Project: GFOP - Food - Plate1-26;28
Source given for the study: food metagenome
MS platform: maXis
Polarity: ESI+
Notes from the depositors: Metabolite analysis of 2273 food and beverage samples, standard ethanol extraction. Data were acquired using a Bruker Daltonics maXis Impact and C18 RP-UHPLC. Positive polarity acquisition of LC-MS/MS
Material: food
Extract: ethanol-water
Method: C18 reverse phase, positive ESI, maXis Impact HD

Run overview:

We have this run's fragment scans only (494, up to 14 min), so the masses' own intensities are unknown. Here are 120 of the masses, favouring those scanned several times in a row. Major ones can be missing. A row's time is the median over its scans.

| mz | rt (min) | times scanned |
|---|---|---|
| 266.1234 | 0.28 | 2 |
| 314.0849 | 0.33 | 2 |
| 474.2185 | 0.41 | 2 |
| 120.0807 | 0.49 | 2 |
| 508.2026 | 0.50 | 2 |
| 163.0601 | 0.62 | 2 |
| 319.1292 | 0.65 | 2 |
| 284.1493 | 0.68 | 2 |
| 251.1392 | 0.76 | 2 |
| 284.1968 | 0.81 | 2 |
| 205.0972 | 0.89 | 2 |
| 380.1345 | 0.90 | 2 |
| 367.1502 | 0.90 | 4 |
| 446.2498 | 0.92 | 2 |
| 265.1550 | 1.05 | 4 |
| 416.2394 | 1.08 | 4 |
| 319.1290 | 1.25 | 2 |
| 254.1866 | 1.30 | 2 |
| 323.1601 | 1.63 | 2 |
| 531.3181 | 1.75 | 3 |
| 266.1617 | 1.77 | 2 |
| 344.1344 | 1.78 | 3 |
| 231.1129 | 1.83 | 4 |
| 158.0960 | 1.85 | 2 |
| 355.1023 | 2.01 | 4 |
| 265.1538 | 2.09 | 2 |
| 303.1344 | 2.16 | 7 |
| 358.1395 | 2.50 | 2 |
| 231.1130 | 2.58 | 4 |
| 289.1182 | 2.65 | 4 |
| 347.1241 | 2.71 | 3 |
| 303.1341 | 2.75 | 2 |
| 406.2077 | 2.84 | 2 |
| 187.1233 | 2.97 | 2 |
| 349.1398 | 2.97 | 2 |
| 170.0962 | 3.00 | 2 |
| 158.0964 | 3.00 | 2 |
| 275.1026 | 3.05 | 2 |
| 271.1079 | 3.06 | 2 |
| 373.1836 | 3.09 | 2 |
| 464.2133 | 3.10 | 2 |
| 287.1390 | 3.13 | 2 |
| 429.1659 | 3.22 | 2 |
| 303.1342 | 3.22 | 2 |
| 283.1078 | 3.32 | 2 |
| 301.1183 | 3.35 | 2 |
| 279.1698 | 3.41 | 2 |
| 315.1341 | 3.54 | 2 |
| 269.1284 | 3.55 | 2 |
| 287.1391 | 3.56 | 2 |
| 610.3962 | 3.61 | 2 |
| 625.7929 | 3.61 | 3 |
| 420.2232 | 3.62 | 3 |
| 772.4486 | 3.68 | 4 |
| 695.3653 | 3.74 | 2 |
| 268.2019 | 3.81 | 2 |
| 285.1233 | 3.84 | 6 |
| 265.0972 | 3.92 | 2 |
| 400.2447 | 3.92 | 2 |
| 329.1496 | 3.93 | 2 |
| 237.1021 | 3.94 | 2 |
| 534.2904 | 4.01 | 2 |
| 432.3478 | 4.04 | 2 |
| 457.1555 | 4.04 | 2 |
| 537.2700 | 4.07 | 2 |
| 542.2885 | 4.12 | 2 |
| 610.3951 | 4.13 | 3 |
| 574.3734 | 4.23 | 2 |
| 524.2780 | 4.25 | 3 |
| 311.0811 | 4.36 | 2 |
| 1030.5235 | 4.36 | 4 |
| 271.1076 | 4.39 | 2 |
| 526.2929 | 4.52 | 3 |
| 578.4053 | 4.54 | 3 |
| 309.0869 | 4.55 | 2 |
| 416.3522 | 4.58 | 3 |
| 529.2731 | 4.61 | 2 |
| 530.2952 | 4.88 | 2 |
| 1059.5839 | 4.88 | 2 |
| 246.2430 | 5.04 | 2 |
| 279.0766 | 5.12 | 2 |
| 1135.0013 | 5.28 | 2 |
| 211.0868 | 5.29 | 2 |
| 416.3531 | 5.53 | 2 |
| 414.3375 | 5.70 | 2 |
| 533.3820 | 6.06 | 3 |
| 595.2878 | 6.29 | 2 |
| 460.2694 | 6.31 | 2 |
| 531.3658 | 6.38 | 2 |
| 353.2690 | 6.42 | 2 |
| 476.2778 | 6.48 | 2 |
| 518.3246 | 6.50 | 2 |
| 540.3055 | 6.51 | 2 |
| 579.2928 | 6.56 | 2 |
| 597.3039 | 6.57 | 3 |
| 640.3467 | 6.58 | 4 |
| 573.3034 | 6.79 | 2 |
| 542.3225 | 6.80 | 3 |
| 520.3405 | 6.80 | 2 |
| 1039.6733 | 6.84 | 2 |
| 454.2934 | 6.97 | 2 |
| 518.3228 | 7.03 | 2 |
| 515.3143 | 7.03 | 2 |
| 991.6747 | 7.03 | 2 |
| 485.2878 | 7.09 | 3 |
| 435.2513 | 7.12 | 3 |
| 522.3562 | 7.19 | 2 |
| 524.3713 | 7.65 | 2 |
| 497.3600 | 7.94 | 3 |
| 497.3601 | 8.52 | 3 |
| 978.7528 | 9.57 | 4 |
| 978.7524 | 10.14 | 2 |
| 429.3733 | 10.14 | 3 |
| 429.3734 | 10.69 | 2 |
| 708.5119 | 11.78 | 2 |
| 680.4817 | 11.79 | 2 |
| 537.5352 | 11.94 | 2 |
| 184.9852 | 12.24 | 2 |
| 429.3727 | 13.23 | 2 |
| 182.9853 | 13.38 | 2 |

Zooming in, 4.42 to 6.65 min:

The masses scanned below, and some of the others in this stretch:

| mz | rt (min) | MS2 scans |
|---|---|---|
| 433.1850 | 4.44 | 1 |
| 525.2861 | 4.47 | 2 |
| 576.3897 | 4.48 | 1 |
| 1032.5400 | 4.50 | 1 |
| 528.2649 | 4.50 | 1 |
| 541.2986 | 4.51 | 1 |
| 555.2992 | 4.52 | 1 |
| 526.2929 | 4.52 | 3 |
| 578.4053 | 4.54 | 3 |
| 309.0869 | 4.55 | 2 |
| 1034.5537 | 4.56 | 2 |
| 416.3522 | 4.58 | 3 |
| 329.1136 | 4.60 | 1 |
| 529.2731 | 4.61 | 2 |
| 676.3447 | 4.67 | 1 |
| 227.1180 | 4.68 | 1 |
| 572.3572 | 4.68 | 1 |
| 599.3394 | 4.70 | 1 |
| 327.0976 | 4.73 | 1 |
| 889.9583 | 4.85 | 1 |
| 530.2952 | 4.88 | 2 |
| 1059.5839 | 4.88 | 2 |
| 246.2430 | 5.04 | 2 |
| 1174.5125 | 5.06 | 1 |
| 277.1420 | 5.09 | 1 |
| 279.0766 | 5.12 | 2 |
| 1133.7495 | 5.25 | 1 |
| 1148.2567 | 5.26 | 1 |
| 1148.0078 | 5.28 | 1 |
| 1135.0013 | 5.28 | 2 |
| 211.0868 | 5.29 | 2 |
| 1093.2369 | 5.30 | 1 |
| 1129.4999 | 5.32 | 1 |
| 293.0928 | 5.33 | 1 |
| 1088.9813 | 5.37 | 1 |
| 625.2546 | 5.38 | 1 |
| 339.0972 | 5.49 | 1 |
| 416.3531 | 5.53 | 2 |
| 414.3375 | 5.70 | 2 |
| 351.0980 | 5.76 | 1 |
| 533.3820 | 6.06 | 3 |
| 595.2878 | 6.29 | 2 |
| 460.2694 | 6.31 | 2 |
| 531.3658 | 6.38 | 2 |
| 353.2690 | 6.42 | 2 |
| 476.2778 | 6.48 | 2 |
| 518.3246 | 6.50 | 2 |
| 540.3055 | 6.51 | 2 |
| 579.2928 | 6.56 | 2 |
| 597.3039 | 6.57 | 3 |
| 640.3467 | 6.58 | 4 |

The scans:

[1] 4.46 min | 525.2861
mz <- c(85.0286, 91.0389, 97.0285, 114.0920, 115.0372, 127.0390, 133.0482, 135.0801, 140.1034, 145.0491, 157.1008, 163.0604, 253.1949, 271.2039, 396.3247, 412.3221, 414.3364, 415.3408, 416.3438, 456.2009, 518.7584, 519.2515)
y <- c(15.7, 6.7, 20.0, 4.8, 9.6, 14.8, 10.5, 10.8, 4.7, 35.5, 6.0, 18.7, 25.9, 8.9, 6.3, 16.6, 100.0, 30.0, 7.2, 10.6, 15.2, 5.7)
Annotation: Low-mass fragments fit 163.0604 C6H11O5+, 157.1008 C12H13+, 135.0801 C9H11O+, 127.0390 C6H7O3+, 97.0285 C5H5O2+, 91.0389 C3H7O3+, 85.0286 C4H5O2+. Commonly read as 163.0604 (hexose oxonium), though other structures fit.

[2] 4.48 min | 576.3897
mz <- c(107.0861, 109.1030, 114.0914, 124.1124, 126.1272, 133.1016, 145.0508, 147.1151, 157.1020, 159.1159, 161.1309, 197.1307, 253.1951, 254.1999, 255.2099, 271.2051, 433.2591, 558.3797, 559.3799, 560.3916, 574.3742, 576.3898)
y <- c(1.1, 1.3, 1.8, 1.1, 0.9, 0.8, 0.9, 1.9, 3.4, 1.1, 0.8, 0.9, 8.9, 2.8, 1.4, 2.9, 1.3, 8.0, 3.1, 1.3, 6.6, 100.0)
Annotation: Tentatively 3beta-{O-glucopyranosyloxy}-22alphaN-spirosol-5-ene, CC1CCC2(NC1)OC1CC3C4CC=C5CC(OC6OC(CO)C(O)C(O)C6O)CCC5(C)C4CCC3(C)C1C2C or a related isomer (C33H53NO7, [M+H]+). (p = 0.54). Class: Steroids and steroid derivatives.
Peak assignments:
576.3898: precursor
558.3797: C33H52NO6+ (loss of H2O)
433.2591: C25H37O6+
271.2051: C19H27O+
255.2099: C19H27+
253.1951: C19H25+
159.1159: C12H15+
157.1020: C12H13+
133.1016: C10H13+
126.1272: C8H16N+
124.1124: C8H14N+
114.0914: C6H12NO+
107.0861: C8H11+

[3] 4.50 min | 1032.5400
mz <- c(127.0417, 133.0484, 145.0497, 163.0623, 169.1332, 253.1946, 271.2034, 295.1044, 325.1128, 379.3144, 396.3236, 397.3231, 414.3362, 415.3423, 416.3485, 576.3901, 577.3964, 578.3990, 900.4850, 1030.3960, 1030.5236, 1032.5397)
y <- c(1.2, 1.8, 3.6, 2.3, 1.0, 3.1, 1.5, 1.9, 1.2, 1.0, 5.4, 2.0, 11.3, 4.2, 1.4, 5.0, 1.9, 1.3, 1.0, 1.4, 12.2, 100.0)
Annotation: The ion is C50H82NO21+. (p = 1.00). Class: Steroids and steroid derivatives.
Peak assignments:
1032.5397: precursor
576.3901: C33H54NO7+
414.3362: C27H44NO2+
325.1128: C12H21O10+
295.1044: C14H17NO6+•
253.1946: C19H25+
163.0623: C9H9NO2+•
145.0497: C6H9O4+
127.0417: C9H5N+•

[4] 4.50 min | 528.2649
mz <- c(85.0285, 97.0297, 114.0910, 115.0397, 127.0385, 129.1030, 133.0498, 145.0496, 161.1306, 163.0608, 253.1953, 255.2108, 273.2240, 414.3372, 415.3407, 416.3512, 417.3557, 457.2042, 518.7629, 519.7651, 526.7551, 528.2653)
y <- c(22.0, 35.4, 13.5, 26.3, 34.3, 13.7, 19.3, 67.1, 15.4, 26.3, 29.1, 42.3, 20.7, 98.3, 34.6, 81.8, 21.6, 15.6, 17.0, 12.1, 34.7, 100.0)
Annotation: Low-mass fragments fit 145.0496 C6H9O4+, 133.0498 C5H9O4+, 127.0385 C6H7O3+, 114.0910 C6H12NO+, 85.0285 C4H5O2+.

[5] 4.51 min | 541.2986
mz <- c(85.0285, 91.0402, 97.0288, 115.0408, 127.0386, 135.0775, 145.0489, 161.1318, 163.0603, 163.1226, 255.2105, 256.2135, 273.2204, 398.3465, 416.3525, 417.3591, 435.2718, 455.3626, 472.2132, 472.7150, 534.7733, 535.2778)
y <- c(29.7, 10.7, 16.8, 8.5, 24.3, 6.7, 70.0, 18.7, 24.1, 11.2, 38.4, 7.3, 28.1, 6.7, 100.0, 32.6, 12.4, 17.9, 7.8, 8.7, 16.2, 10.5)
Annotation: Low-mass fragments fit 163.1226 C10H15N2+, 163.0603 C6H11O5+, 161.1318 C12H17+, 127.0386 C6H7O3+, 97.0288 C5H5O2+, 85.0285 C4H5O2+. Commonly read as 163.0603 (hexose oxonium), though other structures fit.

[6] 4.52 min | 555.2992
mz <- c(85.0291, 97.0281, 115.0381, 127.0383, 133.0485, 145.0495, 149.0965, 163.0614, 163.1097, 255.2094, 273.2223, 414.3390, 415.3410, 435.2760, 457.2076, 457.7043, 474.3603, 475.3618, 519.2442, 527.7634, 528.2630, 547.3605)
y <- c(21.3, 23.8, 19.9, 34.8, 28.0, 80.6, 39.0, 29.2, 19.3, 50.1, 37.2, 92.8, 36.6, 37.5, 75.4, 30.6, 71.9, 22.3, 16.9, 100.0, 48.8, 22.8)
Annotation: Low-mass fragments fit 149.0965 C10H13O+, 145.0495 C6H9O4+, 97.0281 C5H5O2+.

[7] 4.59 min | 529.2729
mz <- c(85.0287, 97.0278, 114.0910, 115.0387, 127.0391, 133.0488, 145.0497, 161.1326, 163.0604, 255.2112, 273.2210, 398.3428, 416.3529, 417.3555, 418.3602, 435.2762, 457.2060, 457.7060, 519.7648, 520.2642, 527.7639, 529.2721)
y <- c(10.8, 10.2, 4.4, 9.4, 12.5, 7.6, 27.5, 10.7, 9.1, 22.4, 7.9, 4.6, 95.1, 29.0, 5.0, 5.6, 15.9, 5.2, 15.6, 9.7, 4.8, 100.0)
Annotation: Low-mass fragments fit 163.0604 C6H11O5+, 161.1326 C12H17+, 145.0497 C6H9O4+, 127.0391 C6H7O3+, 115.0387 C5H7O3+, 85.0287 C4H5O2+.

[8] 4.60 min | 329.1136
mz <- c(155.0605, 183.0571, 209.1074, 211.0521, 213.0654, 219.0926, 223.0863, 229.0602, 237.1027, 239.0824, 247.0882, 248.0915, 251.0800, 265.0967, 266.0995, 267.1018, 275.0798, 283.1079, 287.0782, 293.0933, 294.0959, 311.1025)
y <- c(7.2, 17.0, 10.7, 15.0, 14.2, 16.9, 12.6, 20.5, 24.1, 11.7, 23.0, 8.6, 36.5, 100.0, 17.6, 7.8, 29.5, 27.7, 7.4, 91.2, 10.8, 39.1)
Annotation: C17H17N2O5+; most likely C17H16N2O5 as [M+H]+. No structure assigned.

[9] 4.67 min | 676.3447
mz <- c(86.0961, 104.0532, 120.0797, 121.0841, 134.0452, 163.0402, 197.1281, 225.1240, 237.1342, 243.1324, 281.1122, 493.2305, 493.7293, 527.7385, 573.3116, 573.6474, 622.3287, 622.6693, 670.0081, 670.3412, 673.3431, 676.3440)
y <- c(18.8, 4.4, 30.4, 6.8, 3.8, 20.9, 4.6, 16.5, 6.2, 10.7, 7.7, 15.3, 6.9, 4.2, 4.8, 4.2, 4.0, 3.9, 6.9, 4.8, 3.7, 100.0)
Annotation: Low-mass fragments fit 86.0961 C5H12N+. Commonly read as 86.0961 (leucine or isoleucine immonium), though other structures fit.

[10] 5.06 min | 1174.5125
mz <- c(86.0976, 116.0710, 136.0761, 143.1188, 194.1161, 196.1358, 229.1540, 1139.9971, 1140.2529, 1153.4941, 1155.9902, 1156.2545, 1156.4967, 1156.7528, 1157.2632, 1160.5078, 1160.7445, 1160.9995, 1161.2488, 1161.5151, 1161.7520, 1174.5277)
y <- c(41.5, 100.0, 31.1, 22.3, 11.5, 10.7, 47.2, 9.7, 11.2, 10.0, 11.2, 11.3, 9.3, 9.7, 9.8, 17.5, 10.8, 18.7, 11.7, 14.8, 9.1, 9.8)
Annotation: Low-mass fragments fit 136.0761 C8H10NO+, 116.0710 C5H10NO2+. Commonly read as 136.0761 (tyrosine immonium), though other structures fit.

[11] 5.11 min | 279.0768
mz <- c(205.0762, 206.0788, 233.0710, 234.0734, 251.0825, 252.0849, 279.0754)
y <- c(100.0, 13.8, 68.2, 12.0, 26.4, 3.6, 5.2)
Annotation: C16H11N2O3+; most likely C16H10N2O3 as [M+H]+. No structure assigned. (p = 0.99).
Peak assignments:
279.0754: precursor
233.0710: C15H9N2O+ (loss of CH2O2)
205.0762: C14H9N2+ (loss of C2H2O3)
Possible structures for C16H10N2O3 [M+H]+ (probability):
1-(furan-3-yl)-9H-pyrido[3,4-b]indole-3-carboxylic acid, O=C(O)c1cc2c([nH]c3ccccc32)c(-c2ccoc2)n1, p=0.17
Dehydroxymethylflazine, O=C(O)c1cc2c([nH]c3ccccc32)c(-c2ccco2)n1, p=0.15
something else, p=0.68

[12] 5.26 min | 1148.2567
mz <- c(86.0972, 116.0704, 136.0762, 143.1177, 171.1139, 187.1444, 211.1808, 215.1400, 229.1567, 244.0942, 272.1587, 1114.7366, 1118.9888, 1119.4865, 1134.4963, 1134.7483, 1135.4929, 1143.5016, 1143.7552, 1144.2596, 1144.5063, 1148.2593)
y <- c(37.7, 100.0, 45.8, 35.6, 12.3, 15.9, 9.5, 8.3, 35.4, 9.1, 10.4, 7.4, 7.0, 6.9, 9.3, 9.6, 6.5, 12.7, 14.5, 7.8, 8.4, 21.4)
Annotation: Low-mass fragments fit 143.1177 C7H15N2O+, 116.0704 C5H10NO2+.

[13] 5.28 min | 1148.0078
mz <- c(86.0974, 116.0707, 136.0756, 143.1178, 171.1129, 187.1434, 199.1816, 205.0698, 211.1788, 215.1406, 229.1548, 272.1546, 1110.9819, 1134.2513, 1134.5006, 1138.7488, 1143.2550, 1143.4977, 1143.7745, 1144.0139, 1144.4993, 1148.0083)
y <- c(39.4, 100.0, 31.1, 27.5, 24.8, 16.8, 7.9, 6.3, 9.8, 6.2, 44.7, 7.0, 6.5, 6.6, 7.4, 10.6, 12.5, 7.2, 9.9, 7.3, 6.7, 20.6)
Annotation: Low-mass fragments fit 171.1129 C8H15N2O2+, 143.1178 C7H15N2O+, 136.0756 C8H10NO+, 116.0707 C5H10NO2+. Commonly read as 136.0756 (tyrosine immonium), though other structures fit.

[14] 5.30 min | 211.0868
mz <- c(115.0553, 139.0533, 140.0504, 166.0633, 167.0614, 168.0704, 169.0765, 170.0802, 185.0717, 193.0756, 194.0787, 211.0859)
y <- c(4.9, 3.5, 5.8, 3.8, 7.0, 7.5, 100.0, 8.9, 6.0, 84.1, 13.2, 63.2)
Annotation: 1-acetyl beta carboline, C13H10N2O, [M+H]+, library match (level 2). SMILES CC(=O)c1nccc2c1[nH]c1ccccc12. (Alkaloids and derivatives > Harmala alkaloids).
Peak assignments:
211.0859: precursor
193.0756: C13H9N2+ (loss of H2O)
185.0717: C11H9N2O+ (loss of C2H2)
169.0765: C11H9N2+ (loss of C2H2O)

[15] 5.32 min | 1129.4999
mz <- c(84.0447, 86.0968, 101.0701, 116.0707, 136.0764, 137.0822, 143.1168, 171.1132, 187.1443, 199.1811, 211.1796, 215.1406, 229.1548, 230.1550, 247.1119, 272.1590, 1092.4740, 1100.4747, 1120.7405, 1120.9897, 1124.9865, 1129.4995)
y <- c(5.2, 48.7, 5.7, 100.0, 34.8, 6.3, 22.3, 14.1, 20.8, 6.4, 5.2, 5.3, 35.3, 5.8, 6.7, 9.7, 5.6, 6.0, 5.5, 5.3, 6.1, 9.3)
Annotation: Low-mass fragments fit 171.1132 C8H15N2O2+, 116.0707 C5H10NO2+, 86.0968 C5H12N+, 84.0447 C4H6NO+. Commonly read as 86.0968 (leucine or isoleucine immonium), though other structures fit.

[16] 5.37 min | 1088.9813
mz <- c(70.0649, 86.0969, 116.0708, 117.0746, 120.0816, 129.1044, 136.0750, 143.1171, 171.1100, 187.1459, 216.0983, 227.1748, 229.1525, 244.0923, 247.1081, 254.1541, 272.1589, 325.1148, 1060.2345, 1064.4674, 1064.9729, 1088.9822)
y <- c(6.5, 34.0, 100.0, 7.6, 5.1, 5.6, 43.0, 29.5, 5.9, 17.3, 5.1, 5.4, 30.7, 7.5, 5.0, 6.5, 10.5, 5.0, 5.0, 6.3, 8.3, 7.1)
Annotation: Low-mass fragments fit 116.0708 C5H10NO2+, 86.0969 C5H12N+, 70.0649 C4H8N+. Commonly read as 86.0969 (leucine or isoleucine immonium), though other structures fit.

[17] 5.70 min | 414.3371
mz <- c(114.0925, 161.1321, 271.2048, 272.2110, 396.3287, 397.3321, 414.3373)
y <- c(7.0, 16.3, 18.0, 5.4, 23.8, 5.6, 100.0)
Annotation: The ion is C27H44NO2+.

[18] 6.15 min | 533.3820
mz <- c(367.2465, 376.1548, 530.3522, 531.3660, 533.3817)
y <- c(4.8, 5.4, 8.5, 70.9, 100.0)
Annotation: Ion formula probably C30H54NaO6+.

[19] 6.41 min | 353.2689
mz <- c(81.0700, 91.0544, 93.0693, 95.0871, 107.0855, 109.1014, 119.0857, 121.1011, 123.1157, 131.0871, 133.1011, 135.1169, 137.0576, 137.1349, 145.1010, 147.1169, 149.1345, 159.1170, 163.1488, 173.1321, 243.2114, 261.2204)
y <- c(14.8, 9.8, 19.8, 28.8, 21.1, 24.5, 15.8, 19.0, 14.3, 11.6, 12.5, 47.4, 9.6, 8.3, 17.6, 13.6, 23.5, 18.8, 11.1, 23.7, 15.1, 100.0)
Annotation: The ion is C21H37O4+. (p = 1.00). Class: Fatty Acyls.
Peak assignments:
261.2204: C18H29O+ (loss of C3H8O3)
243.2114: C18H27+
173.1321: C13H17+
163.1488: C12H19+
159.1170: C12H15+
147.1169: C11H15+
145.1010: C11H13+
135.1169: C10H15+
133.1011: C10H13+
123.1157: C9H15+
121.1011: C9H13+
119.0857: C9H11+
109.1014: C8H13+
107.0855: C8H11+
93.0693: C7H9+
91.0544: C7H7+
81.0700: C6H9+

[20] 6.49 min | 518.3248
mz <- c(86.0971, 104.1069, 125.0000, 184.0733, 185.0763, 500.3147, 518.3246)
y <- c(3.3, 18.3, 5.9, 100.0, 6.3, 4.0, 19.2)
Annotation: Lipid: LPC 18:3 (C26H48NO7P, [M+H]+).
Peak assignments:
518.3246: precursor
500.3147: C26H47NO6P+ (loss of H2O)
184.0733: C5H15NO4P+
125.0000: C2H6O4P+
104.1069: C5H14NO+

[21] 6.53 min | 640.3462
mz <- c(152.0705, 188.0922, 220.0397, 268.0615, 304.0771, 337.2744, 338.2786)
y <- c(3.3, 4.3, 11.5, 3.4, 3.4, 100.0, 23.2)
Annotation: The ion is C29H55NO12P+. (p = 1.00). Class: Glycerophospholipids.
Peak assignments:
337.2744: C21H37O3+
188.0922: C8H14NO4+

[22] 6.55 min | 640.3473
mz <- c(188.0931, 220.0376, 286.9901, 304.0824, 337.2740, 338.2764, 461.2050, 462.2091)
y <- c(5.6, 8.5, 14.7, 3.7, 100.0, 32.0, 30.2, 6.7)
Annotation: The ion is C29H55NO12P+. (p = 1.00). Class: Glycerophospholipids.
Peak assignments:
337.2740: C21H37O3+
220.0376: C7H11NO5P+

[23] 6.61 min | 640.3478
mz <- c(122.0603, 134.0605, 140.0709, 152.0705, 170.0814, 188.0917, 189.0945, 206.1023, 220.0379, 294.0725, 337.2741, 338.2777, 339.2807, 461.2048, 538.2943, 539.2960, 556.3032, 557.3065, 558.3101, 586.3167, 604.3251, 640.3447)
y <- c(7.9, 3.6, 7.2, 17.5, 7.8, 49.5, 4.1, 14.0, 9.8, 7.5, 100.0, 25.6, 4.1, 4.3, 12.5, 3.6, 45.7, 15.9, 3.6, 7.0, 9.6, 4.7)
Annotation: C29H55NO12P+; most likely C29H54NO12P as [M+H]+. No structure assigned. (p = 0.98). Class: Glycerophospholipids.
Peak assignments:
640.3447: precursor
604.3251: C29H51NO10P+ (loss of 2 H2O)
556.3032: C28H47NO8P+
538.2943: C28H45NO7P+
337.2741: C21H37O3+
294.0725: C10H17NO7P+
206.1023: C8H16NO5+
188.0917: C8H14NO4+
170.0814: C8H12NO3+
152.0705: C8H10NO2+
140.0709: C7H10NO2+
122.0603: C7H8NO+
Possible structures for C29H54NO12P [M+H]+ (probability):
CCCCCC=CCC=CCCCCCCCC(=O)OCC(O)COP(=O)(O)OCCNCC1(O)OCC(O)C(O)C1O, p=0.44
CCCCCC=CCC=CCCCCCCCC(=O)OC(CO)COP(=O)(O)OCCNCC1(O)OCC(O)C(O)C1O, p=0.27
Hexosyl LPE 18:2, CCCCCC=CCC=CCCCCCCCC(=O)OC(CO)COP(=O)(O)OCCNC1OC(CO)C(O)C(O)C1O, p=0.06
something else, p=0.23

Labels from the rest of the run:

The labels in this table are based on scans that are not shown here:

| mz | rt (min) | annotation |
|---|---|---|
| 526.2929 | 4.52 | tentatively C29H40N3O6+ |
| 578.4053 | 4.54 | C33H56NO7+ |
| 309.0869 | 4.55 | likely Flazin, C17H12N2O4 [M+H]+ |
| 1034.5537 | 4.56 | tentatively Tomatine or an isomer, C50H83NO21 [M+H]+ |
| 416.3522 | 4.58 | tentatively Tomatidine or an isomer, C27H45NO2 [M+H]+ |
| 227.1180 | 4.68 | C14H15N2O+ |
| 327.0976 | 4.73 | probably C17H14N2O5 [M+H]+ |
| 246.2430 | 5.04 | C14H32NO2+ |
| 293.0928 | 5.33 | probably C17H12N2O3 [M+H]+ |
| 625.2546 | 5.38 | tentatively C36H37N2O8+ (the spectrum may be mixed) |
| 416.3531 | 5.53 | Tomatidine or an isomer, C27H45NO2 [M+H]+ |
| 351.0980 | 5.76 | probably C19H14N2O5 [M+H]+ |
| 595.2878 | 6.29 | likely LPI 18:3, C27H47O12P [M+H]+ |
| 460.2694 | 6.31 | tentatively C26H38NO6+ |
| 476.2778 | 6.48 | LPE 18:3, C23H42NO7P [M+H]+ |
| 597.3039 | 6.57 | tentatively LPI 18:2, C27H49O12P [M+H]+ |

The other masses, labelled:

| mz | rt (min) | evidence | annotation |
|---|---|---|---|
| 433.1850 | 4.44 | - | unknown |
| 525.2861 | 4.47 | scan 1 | unknown |
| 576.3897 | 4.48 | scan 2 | tentatively 3beta-{O-glucopyranosyloxy}-22alphaN-spirosol-5-ene or an isomer, C33H53NO7 [M+H]+ |
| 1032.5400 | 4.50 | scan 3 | C50H82NO21+ |
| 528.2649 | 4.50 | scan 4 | unknown |
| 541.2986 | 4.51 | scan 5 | unknown |
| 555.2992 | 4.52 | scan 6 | unknown |
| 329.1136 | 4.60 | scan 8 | probably C17H16N2O5 [M+H]+ |
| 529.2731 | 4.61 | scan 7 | unknown |
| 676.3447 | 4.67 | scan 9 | unknown |
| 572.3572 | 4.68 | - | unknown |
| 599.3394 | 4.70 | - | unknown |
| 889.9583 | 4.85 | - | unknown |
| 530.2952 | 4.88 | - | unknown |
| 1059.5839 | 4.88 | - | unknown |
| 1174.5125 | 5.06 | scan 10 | unknown |
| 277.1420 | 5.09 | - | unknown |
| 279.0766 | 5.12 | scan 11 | probably C16H10N2O3 [M+H]+ |
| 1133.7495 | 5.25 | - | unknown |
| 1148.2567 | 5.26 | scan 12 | unknown |
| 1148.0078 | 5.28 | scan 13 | unknown |
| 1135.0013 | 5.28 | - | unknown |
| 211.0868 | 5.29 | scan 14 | putatively 1-acetyl beta carboline, C13H10N2O [M+H]+ |
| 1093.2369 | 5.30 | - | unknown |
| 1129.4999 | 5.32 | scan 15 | unknown |
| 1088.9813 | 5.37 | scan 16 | unknown |
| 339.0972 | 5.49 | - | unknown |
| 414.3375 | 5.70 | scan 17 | probably C27H44NO2+ |
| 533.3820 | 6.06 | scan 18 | tentatively C30H54NaO6+ |
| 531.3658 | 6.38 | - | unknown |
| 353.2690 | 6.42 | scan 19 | C21H37O4+ |
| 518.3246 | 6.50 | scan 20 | LPC 18:3, C26H48NO7P [M+H]+ |
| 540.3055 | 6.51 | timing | probably [M+Na]+ of the molecule that gives 518.3246 (LPC 18:3) |
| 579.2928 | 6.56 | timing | probably [M+H-H2O]+ of the molecule that gives 597.3039 (tentatively LPI 18:2) |
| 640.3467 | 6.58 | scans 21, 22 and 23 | probably C29H54NO12P [M+H]+ |

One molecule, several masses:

- At 6.50 min, 2 masses probably come from one molecule, LPC 18:3 (C26H48NO7P): 518.3246 [M+H]+ and 540.3055 [M+Na]+.
- At 6.57 min, 2 masses probably come from one molecule, tentatively LPI 18:2 (C27H49O12P): 597.3039 [M+H]+ and 579.2928 [M+H-H2O]+.